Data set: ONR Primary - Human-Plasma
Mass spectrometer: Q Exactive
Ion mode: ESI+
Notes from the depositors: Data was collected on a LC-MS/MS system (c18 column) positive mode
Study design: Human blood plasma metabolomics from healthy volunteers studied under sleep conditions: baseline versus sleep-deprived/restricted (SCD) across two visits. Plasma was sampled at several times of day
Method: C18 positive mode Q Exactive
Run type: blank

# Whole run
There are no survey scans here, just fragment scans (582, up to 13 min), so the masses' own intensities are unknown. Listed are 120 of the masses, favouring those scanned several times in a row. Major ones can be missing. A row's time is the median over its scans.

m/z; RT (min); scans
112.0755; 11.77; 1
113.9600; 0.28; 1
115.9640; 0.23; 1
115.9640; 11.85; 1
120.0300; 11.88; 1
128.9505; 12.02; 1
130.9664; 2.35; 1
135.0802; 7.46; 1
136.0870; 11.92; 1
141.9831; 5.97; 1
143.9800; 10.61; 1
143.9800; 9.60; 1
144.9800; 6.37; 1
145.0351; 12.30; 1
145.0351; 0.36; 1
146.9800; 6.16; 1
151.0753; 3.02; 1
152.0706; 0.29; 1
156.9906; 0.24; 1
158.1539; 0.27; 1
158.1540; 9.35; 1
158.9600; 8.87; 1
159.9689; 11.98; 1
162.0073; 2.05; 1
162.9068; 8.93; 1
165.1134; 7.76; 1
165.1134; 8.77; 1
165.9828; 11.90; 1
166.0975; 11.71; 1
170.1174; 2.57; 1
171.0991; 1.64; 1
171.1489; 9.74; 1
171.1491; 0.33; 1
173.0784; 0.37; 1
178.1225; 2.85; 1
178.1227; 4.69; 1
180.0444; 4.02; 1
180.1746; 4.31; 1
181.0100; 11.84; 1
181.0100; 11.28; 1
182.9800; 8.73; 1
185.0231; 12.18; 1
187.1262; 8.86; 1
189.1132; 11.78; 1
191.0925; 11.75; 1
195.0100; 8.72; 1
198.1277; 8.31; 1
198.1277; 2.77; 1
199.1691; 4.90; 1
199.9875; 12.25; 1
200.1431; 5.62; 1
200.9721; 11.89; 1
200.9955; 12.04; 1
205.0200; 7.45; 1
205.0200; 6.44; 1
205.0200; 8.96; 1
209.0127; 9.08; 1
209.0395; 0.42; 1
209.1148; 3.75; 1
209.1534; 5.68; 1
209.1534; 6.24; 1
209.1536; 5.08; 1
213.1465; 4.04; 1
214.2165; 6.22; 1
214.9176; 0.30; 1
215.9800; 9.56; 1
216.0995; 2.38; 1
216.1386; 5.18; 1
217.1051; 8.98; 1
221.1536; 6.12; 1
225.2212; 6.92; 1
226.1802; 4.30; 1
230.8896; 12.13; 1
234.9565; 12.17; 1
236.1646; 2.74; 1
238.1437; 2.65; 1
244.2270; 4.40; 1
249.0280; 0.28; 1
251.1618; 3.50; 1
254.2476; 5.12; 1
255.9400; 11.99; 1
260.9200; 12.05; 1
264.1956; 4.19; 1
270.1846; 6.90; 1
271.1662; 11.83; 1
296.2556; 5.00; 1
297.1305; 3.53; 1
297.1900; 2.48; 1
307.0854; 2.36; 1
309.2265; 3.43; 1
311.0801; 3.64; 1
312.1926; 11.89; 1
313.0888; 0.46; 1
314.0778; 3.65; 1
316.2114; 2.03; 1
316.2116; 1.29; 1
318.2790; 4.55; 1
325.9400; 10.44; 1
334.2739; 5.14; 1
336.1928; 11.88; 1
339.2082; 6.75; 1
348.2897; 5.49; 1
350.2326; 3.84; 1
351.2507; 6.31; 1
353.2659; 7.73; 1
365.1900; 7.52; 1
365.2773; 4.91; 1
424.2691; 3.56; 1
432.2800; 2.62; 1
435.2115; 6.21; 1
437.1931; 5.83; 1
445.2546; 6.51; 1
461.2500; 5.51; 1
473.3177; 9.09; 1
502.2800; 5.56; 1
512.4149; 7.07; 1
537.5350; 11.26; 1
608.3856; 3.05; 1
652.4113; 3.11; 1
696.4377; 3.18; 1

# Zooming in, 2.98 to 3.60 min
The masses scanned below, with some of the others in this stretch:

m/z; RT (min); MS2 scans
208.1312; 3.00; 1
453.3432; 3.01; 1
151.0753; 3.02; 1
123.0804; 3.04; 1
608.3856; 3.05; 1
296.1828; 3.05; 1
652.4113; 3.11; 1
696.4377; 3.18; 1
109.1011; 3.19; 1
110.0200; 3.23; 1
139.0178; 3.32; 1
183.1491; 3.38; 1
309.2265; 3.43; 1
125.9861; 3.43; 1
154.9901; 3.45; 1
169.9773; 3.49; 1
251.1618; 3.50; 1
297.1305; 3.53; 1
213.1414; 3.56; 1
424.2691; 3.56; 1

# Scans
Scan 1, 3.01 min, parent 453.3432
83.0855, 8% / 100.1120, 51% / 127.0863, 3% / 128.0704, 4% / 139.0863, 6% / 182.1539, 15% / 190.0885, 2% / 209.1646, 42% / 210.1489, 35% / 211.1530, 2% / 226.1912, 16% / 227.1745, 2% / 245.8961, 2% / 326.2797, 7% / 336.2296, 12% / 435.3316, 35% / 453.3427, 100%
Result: The ion is C24H45N4O4+. (p = 1.00). Likely class: Lactams.
Annotated peaks:
- m/z 453.3427 precursor
- m/z 435.3316 C24H43N4O3+ loss of H2O
- m/z 326.2797 C18H36N3O2+
- m/z 227.1745 C12H23N2O2+
- m/z 226.1912 C12H24N3O+
- m/z 210.1489 C12H20NO2+
- m/z 209.1646 C12H21N2O+
- m/z 182.1539 C11H20NO+
- m/z 139.0863 C7H11N2O+
- m/z 128.0704 C6H10NO2+
- m/z 127.0863 C6H11N2O+
- m/z 100.1120 C6H14N+
- m/z 83.0855 C6H11+

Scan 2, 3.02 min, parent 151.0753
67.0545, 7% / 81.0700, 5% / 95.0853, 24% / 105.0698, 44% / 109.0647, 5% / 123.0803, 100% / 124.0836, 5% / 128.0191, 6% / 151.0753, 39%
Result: The ion is C9H11O2+. (p = 1.00).
Annotated peaks:
- m/z 151.0753 precursor
- m/z 123.0803 C8H11O+ loss of CO
- m/z 109.0647 C7H9O+ loss of C2H2O
- m/z 105.0698 C8H9+ loss of CH2O2
- m/z 95.0853 C7H11+ loss of C2O2
- m/z 81.0700 C6H9+ loss of C3H2O2
- m/z 67.0545 C5H7+ loss of C4H4O2

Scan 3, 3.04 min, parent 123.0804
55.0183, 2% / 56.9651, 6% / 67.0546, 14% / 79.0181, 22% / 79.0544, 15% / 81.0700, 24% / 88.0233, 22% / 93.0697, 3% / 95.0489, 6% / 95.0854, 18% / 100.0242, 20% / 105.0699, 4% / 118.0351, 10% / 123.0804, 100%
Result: Likely formula C8H10O ([M+H]+, ion C8H11O+). (p = 0.98).
Annotated peaks:
- m/z 123.0804 precursor
- m/z 105.0699 C8H9+ loss of H2O
- m/z 95.0854 C7H11+ loss of CO
- m/z 95.0489 C6H7O+ loss of C2H4
- m/z 93.0697 C7H9+ loss of CH2O
- m/z 81.0700 C6H9+ loss of C2H2O
- m/z 79.0544 C6H7+ loss of C2H4O
- m/z 79.0181 C5H3O+ loss of C3H8
- m/z 67.0546 C5H7+ loss of C3H4O
- m/z 55.0183 C3H3O+ loss of C5H8
Possible structures for C8H10O [M+H]+ (probability):
- 4-Ethylphenol, CCc1ccc(O)cc1 7%
- 1-Phenylethanol, CC(O)c1ccccc1 5%
- 2-Methylbenzyl alcohol, Cc1ccccc1CO 4%
- 2,6-Xylenol, Cc1cccc(C)c1O 3%
- none of these 81%

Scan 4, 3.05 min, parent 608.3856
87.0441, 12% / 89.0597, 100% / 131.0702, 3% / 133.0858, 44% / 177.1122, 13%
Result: [M+NH4]+ of C26H54O14: HO-PEG13-OH, OCCOCCOCCOCCOCCOCCOCCOCCOCCOCCOCCOCCOCCO. (p = 0.97). Likely class: Organooxygen compounds.
Annotated peaks:
- m/z 177.1122 C8H17O4+ (piece *CCOCCOCCOCCO)
- m/z 133.0858 C6H13O3+ (piece *CCOCCOCCO)
- m/z 89.0597 C4H9O2+ (piece *CCOCCO)
- m/z 87.0441 C4H7O2+
Possible structures for C26H54O14 [M+NH4]+ (probability):
- HO-PEG13-OH, OCCOCCOCCOCCOCCOCCOCCOCCOCCOCCOCCOCCOCCO 97%
- none of these 3%

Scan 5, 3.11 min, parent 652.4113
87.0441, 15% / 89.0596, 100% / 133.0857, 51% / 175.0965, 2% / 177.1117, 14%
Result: Formula C28H58O15, ion [M+NH4]+. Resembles HO-PEG14-OH (OCCOCCOCCOCCOCCOCCOCCOCCOCCOCCOCCOCCOCCOCCO) but not peak for peak; possibly an isomer.
Annotated peaks:
- m/z 177.1117 C8H17O4+
- m/z 175.0965 C8H15O4+
- m/z 133.0857 C6H13O3+
- m/z 89.0596 C4H9O2+
- m/z 87.0441 C4H7O2+

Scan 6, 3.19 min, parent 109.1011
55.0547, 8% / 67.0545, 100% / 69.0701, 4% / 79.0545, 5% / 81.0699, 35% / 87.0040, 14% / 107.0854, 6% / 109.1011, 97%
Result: The ion is C8H13+. (p = 1.00).
Annotated peaks:
- m/z 109.1011 precursor
- m/z 81.0699 C6H9+ loss of C2H4
- m/z 79.0545 C6H7+ loss of C2H6
- m/z 69.0701 C5H9+ loss of C3H4
- m/z 67.0545 C5H7+ loss of C3H6
- m/z 55.0547 C4H7+ loss of C4H6

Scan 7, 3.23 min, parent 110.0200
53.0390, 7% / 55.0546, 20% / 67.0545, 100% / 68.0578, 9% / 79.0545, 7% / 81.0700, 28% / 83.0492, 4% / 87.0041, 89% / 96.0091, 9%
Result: No confident formula. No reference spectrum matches.

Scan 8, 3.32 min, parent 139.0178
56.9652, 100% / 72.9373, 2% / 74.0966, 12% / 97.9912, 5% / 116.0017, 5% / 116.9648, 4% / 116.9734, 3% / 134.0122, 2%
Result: Reads as inorganic or metal-containing ion. (p = 0.80)

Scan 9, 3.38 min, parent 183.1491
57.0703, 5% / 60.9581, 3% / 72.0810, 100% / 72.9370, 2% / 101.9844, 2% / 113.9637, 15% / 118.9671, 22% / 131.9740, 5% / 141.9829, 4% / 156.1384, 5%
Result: The ion is C10H19N2O+. (p = 1.00).
Annotated peaks:
- m/z 156.1384 C9H18NO+ loss of HCN
- m/z 72.0810 C4H10N+
- m/z 57.0703 C4H9+

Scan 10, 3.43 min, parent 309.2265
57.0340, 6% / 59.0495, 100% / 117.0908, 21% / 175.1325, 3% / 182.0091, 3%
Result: Likely formula C15H32O6 ([M+H]+, ion C15H33O6+). (p = 1.00). Likely class: Organooxygen compounds.
Annotated peaks:
- m/z 117.0908 C6H13O2+
- m/z 59.0495 C3H7O+
- m/z 57.0340 C3H5O+
Possible structures for C15H32O6 [M+H]+ (probability):
- PPG (5), CC(O)COC(C)COC(C)COC(C)COC(C)CO 28%
- CC(O)COCC(C)OC(C)COCC(C)OC(C)CO 8%
- CC(O)COC(C)COCC(C)OCC(C)OCC(C)O 4%
- OCCCOCCCOCCCOCCCOCCCO 3%
- none of these 57%

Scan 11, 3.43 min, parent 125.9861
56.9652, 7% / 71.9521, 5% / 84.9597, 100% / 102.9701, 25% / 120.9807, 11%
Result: Probably not a sample metabolite as such: calcium adduct ion, CaC3H4NO2+. (p = 0.65)

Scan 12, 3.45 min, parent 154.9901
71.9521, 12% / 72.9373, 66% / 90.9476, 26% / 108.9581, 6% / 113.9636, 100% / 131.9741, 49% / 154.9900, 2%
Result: Reads as inorganic or metal-containing ion. (p = 0.80)

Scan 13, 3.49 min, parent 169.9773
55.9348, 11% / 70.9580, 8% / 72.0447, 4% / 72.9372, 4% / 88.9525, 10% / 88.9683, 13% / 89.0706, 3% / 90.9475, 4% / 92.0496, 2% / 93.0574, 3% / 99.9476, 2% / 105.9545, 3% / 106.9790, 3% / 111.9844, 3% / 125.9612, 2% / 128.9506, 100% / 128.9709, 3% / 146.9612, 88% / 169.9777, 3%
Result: Reads as inorganic or metal-containing ion. (p = 0.80)

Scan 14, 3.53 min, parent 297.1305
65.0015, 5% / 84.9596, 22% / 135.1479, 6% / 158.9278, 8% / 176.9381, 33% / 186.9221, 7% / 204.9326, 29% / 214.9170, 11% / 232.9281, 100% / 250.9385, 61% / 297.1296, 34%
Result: Reads as inorganic or metal-containing ion. (p = 0.80)

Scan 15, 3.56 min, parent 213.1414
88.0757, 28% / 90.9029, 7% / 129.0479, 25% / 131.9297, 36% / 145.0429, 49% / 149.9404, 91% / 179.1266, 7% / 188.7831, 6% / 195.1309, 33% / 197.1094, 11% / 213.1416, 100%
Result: Losses from the precursor: H2O to 195.1309. No confident formula. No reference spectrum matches.

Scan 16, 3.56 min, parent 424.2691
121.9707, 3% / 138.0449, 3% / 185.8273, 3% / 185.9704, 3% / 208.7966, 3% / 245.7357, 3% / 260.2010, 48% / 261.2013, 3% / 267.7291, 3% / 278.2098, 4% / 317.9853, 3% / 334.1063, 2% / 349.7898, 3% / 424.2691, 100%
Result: Tentative composition C23H38NO6+. This scan alone may not settle the call. (p = 0.89).
Annotated peaks:
- m/z 424.2691 precursor
- m/z 260.2010 C17H26NO+

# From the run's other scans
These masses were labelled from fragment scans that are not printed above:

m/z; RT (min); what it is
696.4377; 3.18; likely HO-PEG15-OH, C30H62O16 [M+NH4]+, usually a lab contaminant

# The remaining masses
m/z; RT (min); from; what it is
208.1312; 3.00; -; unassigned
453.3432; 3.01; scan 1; C24H45N4O4+
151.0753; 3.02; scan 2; C9H11O2+
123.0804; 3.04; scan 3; probably C8H10O [M+H]+
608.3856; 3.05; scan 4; HO-PEG13-OH, C26H54O14 [M+NH4]+, usually a lab contaminant
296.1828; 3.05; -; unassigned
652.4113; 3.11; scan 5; tentatively HO-PEG14-OH or an isomer, C28H58O15 [M+NH4]+, usually a lab contaminant
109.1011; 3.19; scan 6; C8H13+
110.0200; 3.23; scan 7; unassigned
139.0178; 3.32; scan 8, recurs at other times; probably an inorganic or metal-containing ion (perhaps background, or a peak's tail)
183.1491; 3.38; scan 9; C10H19N2O+
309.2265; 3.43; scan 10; probably C15H32O6 [M+H]+
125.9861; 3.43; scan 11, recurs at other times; probably a calcium adduct ion (perhaps background, or a peak's tail)
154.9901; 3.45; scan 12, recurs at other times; probably an inorganic or metal-containing ion (perhaps background, or a peak's tail)
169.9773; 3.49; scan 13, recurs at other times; probably an inorganic or metal-containing ion (perhaps background, or a peak's tail)
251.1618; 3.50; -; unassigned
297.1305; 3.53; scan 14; probably an inorganic or metal-containing ion
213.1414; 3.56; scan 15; unassigned
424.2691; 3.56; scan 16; tentatively C23H38NO6+